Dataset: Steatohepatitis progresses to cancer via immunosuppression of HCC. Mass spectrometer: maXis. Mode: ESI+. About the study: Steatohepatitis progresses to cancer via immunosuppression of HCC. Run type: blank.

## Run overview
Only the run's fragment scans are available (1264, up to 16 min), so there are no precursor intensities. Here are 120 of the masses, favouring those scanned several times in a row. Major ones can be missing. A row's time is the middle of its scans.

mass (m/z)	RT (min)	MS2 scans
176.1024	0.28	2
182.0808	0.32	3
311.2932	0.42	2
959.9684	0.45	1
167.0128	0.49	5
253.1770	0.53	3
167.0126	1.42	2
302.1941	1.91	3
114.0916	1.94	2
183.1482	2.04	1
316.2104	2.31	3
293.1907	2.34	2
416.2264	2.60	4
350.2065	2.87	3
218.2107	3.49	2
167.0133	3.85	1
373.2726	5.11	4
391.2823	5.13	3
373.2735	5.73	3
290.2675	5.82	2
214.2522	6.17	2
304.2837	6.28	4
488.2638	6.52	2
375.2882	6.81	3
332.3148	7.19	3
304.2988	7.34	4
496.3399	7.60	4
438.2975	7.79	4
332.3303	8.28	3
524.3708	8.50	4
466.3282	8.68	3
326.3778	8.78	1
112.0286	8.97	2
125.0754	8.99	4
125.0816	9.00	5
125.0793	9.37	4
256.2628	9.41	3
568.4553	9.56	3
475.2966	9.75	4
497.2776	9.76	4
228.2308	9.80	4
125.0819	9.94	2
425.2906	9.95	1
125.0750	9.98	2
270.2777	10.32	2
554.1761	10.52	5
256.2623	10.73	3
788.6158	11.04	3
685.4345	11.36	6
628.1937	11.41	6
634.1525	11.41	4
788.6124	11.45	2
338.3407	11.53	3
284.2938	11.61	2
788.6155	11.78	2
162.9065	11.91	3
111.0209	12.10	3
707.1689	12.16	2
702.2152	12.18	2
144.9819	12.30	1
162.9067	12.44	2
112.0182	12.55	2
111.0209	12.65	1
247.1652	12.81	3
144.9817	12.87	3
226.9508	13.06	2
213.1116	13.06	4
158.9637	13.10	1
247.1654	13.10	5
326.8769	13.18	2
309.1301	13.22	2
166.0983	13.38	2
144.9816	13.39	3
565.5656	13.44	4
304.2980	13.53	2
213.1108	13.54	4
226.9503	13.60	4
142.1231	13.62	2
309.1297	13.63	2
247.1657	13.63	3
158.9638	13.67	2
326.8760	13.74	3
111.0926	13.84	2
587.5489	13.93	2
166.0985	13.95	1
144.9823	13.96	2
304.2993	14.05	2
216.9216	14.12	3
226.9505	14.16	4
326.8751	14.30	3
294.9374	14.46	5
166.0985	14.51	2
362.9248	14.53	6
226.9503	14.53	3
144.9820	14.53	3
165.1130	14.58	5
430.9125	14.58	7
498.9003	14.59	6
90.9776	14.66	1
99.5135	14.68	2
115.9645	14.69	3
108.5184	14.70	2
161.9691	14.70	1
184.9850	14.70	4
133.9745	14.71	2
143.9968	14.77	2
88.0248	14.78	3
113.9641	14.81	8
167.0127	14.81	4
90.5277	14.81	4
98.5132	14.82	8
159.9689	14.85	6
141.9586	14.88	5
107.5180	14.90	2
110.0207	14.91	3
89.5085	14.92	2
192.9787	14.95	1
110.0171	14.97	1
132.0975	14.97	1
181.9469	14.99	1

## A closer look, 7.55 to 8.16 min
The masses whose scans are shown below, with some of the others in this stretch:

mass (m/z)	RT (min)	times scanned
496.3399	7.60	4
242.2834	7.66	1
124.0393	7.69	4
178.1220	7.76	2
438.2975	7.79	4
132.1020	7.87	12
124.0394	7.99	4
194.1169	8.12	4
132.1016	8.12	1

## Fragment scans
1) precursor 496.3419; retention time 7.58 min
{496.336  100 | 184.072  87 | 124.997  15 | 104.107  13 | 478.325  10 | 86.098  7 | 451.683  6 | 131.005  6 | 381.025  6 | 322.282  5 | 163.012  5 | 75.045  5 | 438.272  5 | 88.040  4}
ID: [M+H]+ of LPC 16:0, C24H50NO7P (rule-based lipid annotation). The spectrum gives chain length, not branching or attachment site.
Fragment ions:
- 75.045 = C3H7O2+
- 88.040 = C3H6NO2+
- 104.107 = C5H14NO+
- 184.072 = C5H15NO4P+
- 478.325 = C24H49NO6P+ loss of H2O
- 496.336 = precursor

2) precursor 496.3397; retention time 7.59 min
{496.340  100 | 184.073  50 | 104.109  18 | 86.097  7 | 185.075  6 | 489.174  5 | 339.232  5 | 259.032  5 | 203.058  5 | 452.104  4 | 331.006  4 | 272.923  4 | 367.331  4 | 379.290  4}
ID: The ion is C24H51NO7P+. Estimated probability 1.00.
Fragment ions:
- 86.097 = C5H12N+
- 104.109 = C5H14NO+
- 184.073 = C5H15NO4P+
- 339.232 = C16H36O5P+ loss of C8H15NO2
- 496.340 = precursor

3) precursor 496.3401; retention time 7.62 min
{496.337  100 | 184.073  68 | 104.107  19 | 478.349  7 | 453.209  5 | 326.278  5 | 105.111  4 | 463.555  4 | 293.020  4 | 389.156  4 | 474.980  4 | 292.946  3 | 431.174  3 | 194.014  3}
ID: [M+H]+ of LPC 16:0, C24H50NO7P (rule-based lipid annotation). Branching and the place of the chain on the backbone are not determined.
Fragment ions:
- 104.107 = C5H14NO+
- 184.073 = C5H15NO4P+
- 496.337 = precursor

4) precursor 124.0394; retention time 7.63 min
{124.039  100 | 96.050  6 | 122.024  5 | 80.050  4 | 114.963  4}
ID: The ion is C6H6NO2+. A better scan would help confirm this.

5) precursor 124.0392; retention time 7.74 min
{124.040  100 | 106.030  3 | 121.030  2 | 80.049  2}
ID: Ion C6H6NO2+, likely [M+H]+ of C6H5NO2; structure open. Estimated probability 0.89.
Ranked candidates for C6H5NO2 [M+H]+:
- nicotinic acid, O=C(O)c1cccnc1: 0.26
- Isonicotinic acid, O=C(O)c1ccncc1: 0.10
- 2-hydroxy-4-iminocyclohexa-2,5-dien-1-one, N=C1C=CC(=O)C(O)=C1: 0.08
- other: 0.56
Fragment ions:
- 80.049 = C5H6N+ loss of CO2
- 106.030 = C6H4NO+ loss of H2O
- 124.040 = precursor

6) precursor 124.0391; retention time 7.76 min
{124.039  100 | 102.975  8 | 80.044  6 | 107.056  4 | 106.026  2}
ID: The ion is C6H6NO2+. A better scan would help confirm this.

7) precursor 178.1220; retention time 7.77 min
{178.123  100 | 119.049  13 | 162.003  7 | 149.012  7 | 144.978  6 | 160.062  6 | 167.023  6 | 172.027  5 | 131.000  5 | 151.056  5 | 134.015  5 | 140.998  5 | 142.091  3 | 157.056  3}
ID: The ion is C11H16NO+. A better scan would help confirm this.

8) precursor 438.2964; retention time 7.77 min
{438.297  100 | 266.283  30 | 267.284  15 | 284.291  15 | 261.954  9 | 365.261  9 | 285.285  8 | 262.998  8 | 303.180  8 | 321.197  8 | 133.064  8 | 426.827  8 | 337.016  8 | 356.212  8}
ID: The ion is C21H45NO6P+. A better scan would help confirm this.

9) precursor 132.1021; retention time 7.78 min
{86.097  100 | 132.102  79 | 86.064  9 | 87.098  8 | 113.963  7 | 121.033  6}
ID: [M+H]+ of C6H13NO2; a weak lead is Leucine, CC(C)CC(N)C(=O)O or something close to it. Estimated probability 0.57. Likely class: Carboxylic acids and derivatives. A better scan would help confirm this.
Fragment ions:
- 86.097 = C5H12N+ loss of CH2O2
- 132.102 = precursor

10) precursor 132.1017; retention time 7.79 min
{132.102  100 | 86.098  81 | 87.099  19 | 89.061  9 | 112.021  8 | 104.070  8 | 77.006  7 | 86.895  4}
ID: Ion C6H14NO2+, likely [M+H]+ of C6H13NO2; structure open. Estimated probability 0.99.
Ranked candidates for C6H13NO2 [M+H]+:
- Leucine, CC(C)CC(N)C(=O)O: 0.26
- Isoleucine, CCC(C)C(N)C(=O)O: 0.03
- other: 0.71
Fragment ions:
- 86.098 = C5H12N+ loss of CH2O2
- 104.070 = C4H10NO2+ loss of C2H4
- 132.102 = precursor

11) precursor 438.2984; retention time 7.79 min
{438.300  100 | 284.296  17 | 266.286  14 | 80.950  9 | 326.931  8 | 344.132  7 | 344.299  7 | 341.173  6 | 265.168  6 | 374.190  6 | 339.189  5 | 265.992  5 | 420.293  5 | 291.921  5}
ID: The ion is C21H45NO6P+. A better scan would help confirm this.

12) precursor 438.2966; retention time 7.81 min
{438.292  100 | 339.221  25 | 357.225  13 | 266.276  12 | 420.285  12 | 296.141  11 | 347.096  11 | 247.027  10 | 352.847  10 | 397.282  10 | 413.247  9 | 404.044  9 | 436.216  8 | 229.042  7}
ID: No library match. Formula: undetermined. Losses from the precursor: H2O to 420.285.

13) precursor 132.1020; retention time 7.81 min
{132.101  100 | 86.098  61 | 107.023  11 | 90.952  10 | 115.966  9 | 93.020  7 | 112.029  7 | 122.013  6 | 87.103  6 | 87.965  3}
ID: The ion is C6H14NO2+.

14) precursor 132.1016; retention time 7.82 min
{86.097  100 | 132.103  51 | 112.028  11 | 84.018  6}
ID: [M+H]+ of C6H13NO2; a weak lead is Leucine, CC(C)CC(N)C(=O)O or something close to it. Estimated probability 0.63.
Fragment ions:
- 86.097 = C5H12N+ loss of CH2O2
- 132.103 = precursor

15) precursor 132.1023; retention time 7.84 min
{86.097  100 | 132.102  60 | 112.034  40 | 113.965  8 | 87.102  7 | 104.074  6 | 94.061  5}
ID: Ion C6H14NO2+, likely [M+H]+ of C6H13NO2; structure open. Estimated probability 0.91. Likely class: Carboxylic acids and derivatives. A better scan would help confirm this.
Ranked candidates for C6H13NO2 [M+H]+:
- Isoleucine, CCC(C)C(N)C(=O)O: 0.12
- Leucine, CC(C)CC(N)C(=O)O: 0.05
- other: 0.83
Fragment ions:
- 86.097 = C5H12N+ loss of CH2O2
- 132.102 = precursor

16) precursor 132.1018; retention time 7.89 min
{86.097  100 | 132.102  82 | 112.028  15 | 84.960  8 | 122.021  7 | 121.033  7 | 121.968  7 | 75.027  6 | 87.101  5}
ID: Ion C6H14NO2+, likely [M+H]+ of C6H13NO2; structure open. Estimated probability 0.91. Likely class: Carboxylic acids and derivatives. A better scan would help confirm this.
Ranked candidates for C6H13NO2 [M+H]+:
- Isoleucine, CCC(C)C(N)C(=O)O: 0.13
- Leucine, CC(C)CC(N)C(=O)O: 0.04
- 2-(propylamino)propanoic acid, CCCNC(C)C(=O)O: 0.03
- other: 0.80
Fragment ions:
- 86.097 = C5H12N+ loss of CH2O2
- 132.102 = precursor

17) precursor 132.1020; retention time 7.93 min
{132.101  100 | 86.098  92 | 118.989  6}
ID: [M+H]+ of C6H13NO2; a weak lead is Leucine, CC(C)CC(N)C(=O)O or something close to it. Estimated probability 0.56. Likely class: Carboxylic acids and derivatives. A better scan would help confirm this.
Fragment ions:
- 86.098 = C5H12N+ loss of CH2O2
- 132.101 = precursor

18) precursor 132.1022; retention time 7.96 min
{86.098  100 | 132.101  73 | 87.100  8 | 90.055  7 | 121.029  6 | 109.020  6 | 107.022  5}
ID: [M+H]+ of C6H13NO2; a weak lead is Leucine, CC(C)CC(N)C(=O)O or something close to it. Estimated probability 0.59.
Fragment ions:
- 86.098 = C5H12N+ loss of CH2O2
- 90.055 = C3H8NO2+ loss of C3H6
- 132.101 = precursor

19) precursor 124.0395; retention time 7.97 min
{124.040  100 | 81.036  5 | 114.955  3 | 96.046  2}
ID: The ion is C6H6NO2+. A better scan would help confirm this.

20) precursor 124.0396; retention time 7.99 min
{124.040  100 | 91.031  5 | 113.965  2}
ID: The ion is C6H6NO2+. A better scan would help confirm this.

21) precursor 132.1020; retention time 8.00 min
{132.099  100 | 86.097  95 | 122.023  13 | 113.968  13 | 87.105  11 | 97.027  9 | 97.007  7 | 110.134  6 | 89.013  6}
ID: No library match. Ranked ion formulas (unconfirmed): C6H14NO2+, score 0.22. Losses from the precursor: CH2O2 to 86.097. Fragments with one fitting formula: 86.097 C5H12N+. Often a marker: 86.097 (leucine or isoleucine immonium); isomers are possible.

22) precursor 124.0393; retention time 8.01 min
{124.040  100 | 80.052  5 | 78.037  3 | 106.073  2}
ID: The ion is C6H6NO2+. A better scan would help confirm this.

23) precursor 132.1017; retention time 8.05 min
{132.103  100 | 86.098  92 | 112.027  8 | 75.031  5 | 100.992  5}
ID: Ion C6H14NO2+, likely [M+H]+ of C6H13NO2; structure open. Estimated probability 0.95.
Ranked candidates for C6H13NO2 [M+H]+:
- Isoleucine, CCC(C)C(N)C(=O)O: 0.26
- Leucine, CC(C)CC(N)C(=O)O: 0.06
- other: 0.68
Fragment ions:
- 86.098 = C5H12N+ loss of CH2O2
- 132.103 = precursor

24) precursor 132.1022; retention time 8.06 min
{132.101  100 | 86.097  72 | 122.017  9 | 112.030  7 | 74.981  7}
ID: Ion C6H14NO2+, likely [M+H]+ of C6H13NO2; structure open. Estimated probability 0.94.
Ranked candidates for C6H13NO2 [M+H]+:
- Isoleucine, CCC(C)C(N)C(=O)O: 0.26
- Leucine, CC(C)CC(N)C(=O)O: 0.05
- other: 0.69
Fragment ions:
- 86.097 = C5H12N+ loss of CH2O2
- 132.101 = precursor

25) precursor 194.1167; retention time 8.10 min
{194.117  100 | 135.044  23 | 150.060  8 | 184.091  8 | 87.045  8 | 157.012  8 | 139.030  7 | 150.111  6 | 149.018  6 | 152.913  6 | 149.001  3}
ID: The ion is C11H16NO2+. A better scan would help confirm this.

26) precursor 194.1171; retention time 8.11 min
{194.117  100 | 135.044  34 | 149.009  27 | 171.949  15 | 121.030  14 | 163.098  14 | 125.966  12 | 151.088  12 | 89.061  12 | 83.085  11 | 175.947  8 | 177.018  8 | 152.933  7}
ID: The ion is C11H16NO2+. A better scan would help confirm this.

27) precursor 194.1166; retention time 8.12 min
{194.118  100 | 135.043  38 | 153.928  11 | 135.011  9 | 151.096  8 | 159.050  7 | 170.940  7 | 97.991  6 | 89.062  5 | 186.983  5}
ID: The ion is C11H16NO2+. A better scan would help confirm this.

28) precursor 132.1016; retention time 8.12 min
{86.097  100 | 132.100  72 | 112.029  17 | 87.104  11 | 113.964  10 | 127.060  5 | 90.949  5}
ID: [M+H]+ of C6H13NO2; a weak lead is Leucine, CC(C)CC(N)C(=O)O or something close to it. Estimated probability 0.61.
Fragment ions:
- 86.097 = C5H12N+ loss of CH2O2
- 132.100 = precursor

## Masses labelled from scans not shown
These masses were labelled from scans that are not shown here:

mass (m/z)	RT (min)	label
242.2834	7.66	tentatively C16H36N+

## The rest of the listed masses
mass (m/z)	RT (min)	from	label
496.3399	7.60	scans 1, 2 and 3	LPC 16:0, C24H50NO7P [M+H]+
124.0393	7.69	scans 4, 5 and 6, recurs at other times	probably C6H5NO2 [M+H]+ (perhaps background, or a peak's tail)
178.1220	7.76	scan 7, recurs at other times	probably C11H16NO+ (perhaps background, or a peak's tail)
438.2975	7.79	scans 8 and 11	probably C21H45NO6P+
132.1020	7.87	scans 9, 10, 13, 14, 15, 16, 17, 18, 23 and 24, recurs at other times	tentatively Leucine or an isomer, C6H13NO2 [M+H]+ (perhaps background, or a peak's tail)
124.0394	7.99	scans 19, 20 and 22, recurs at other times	probably C6H6NO2+ (perhaps background, or a peak's tail)
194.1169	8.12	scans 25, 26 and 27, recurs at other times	probably C11H16NO2+ (perhaps background, or a peak's tail)
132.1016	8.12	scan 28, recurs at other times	tentatively Leucine or an isomer, C6H13NO2 [M+H]+ (perhaps background, or a peak's tail)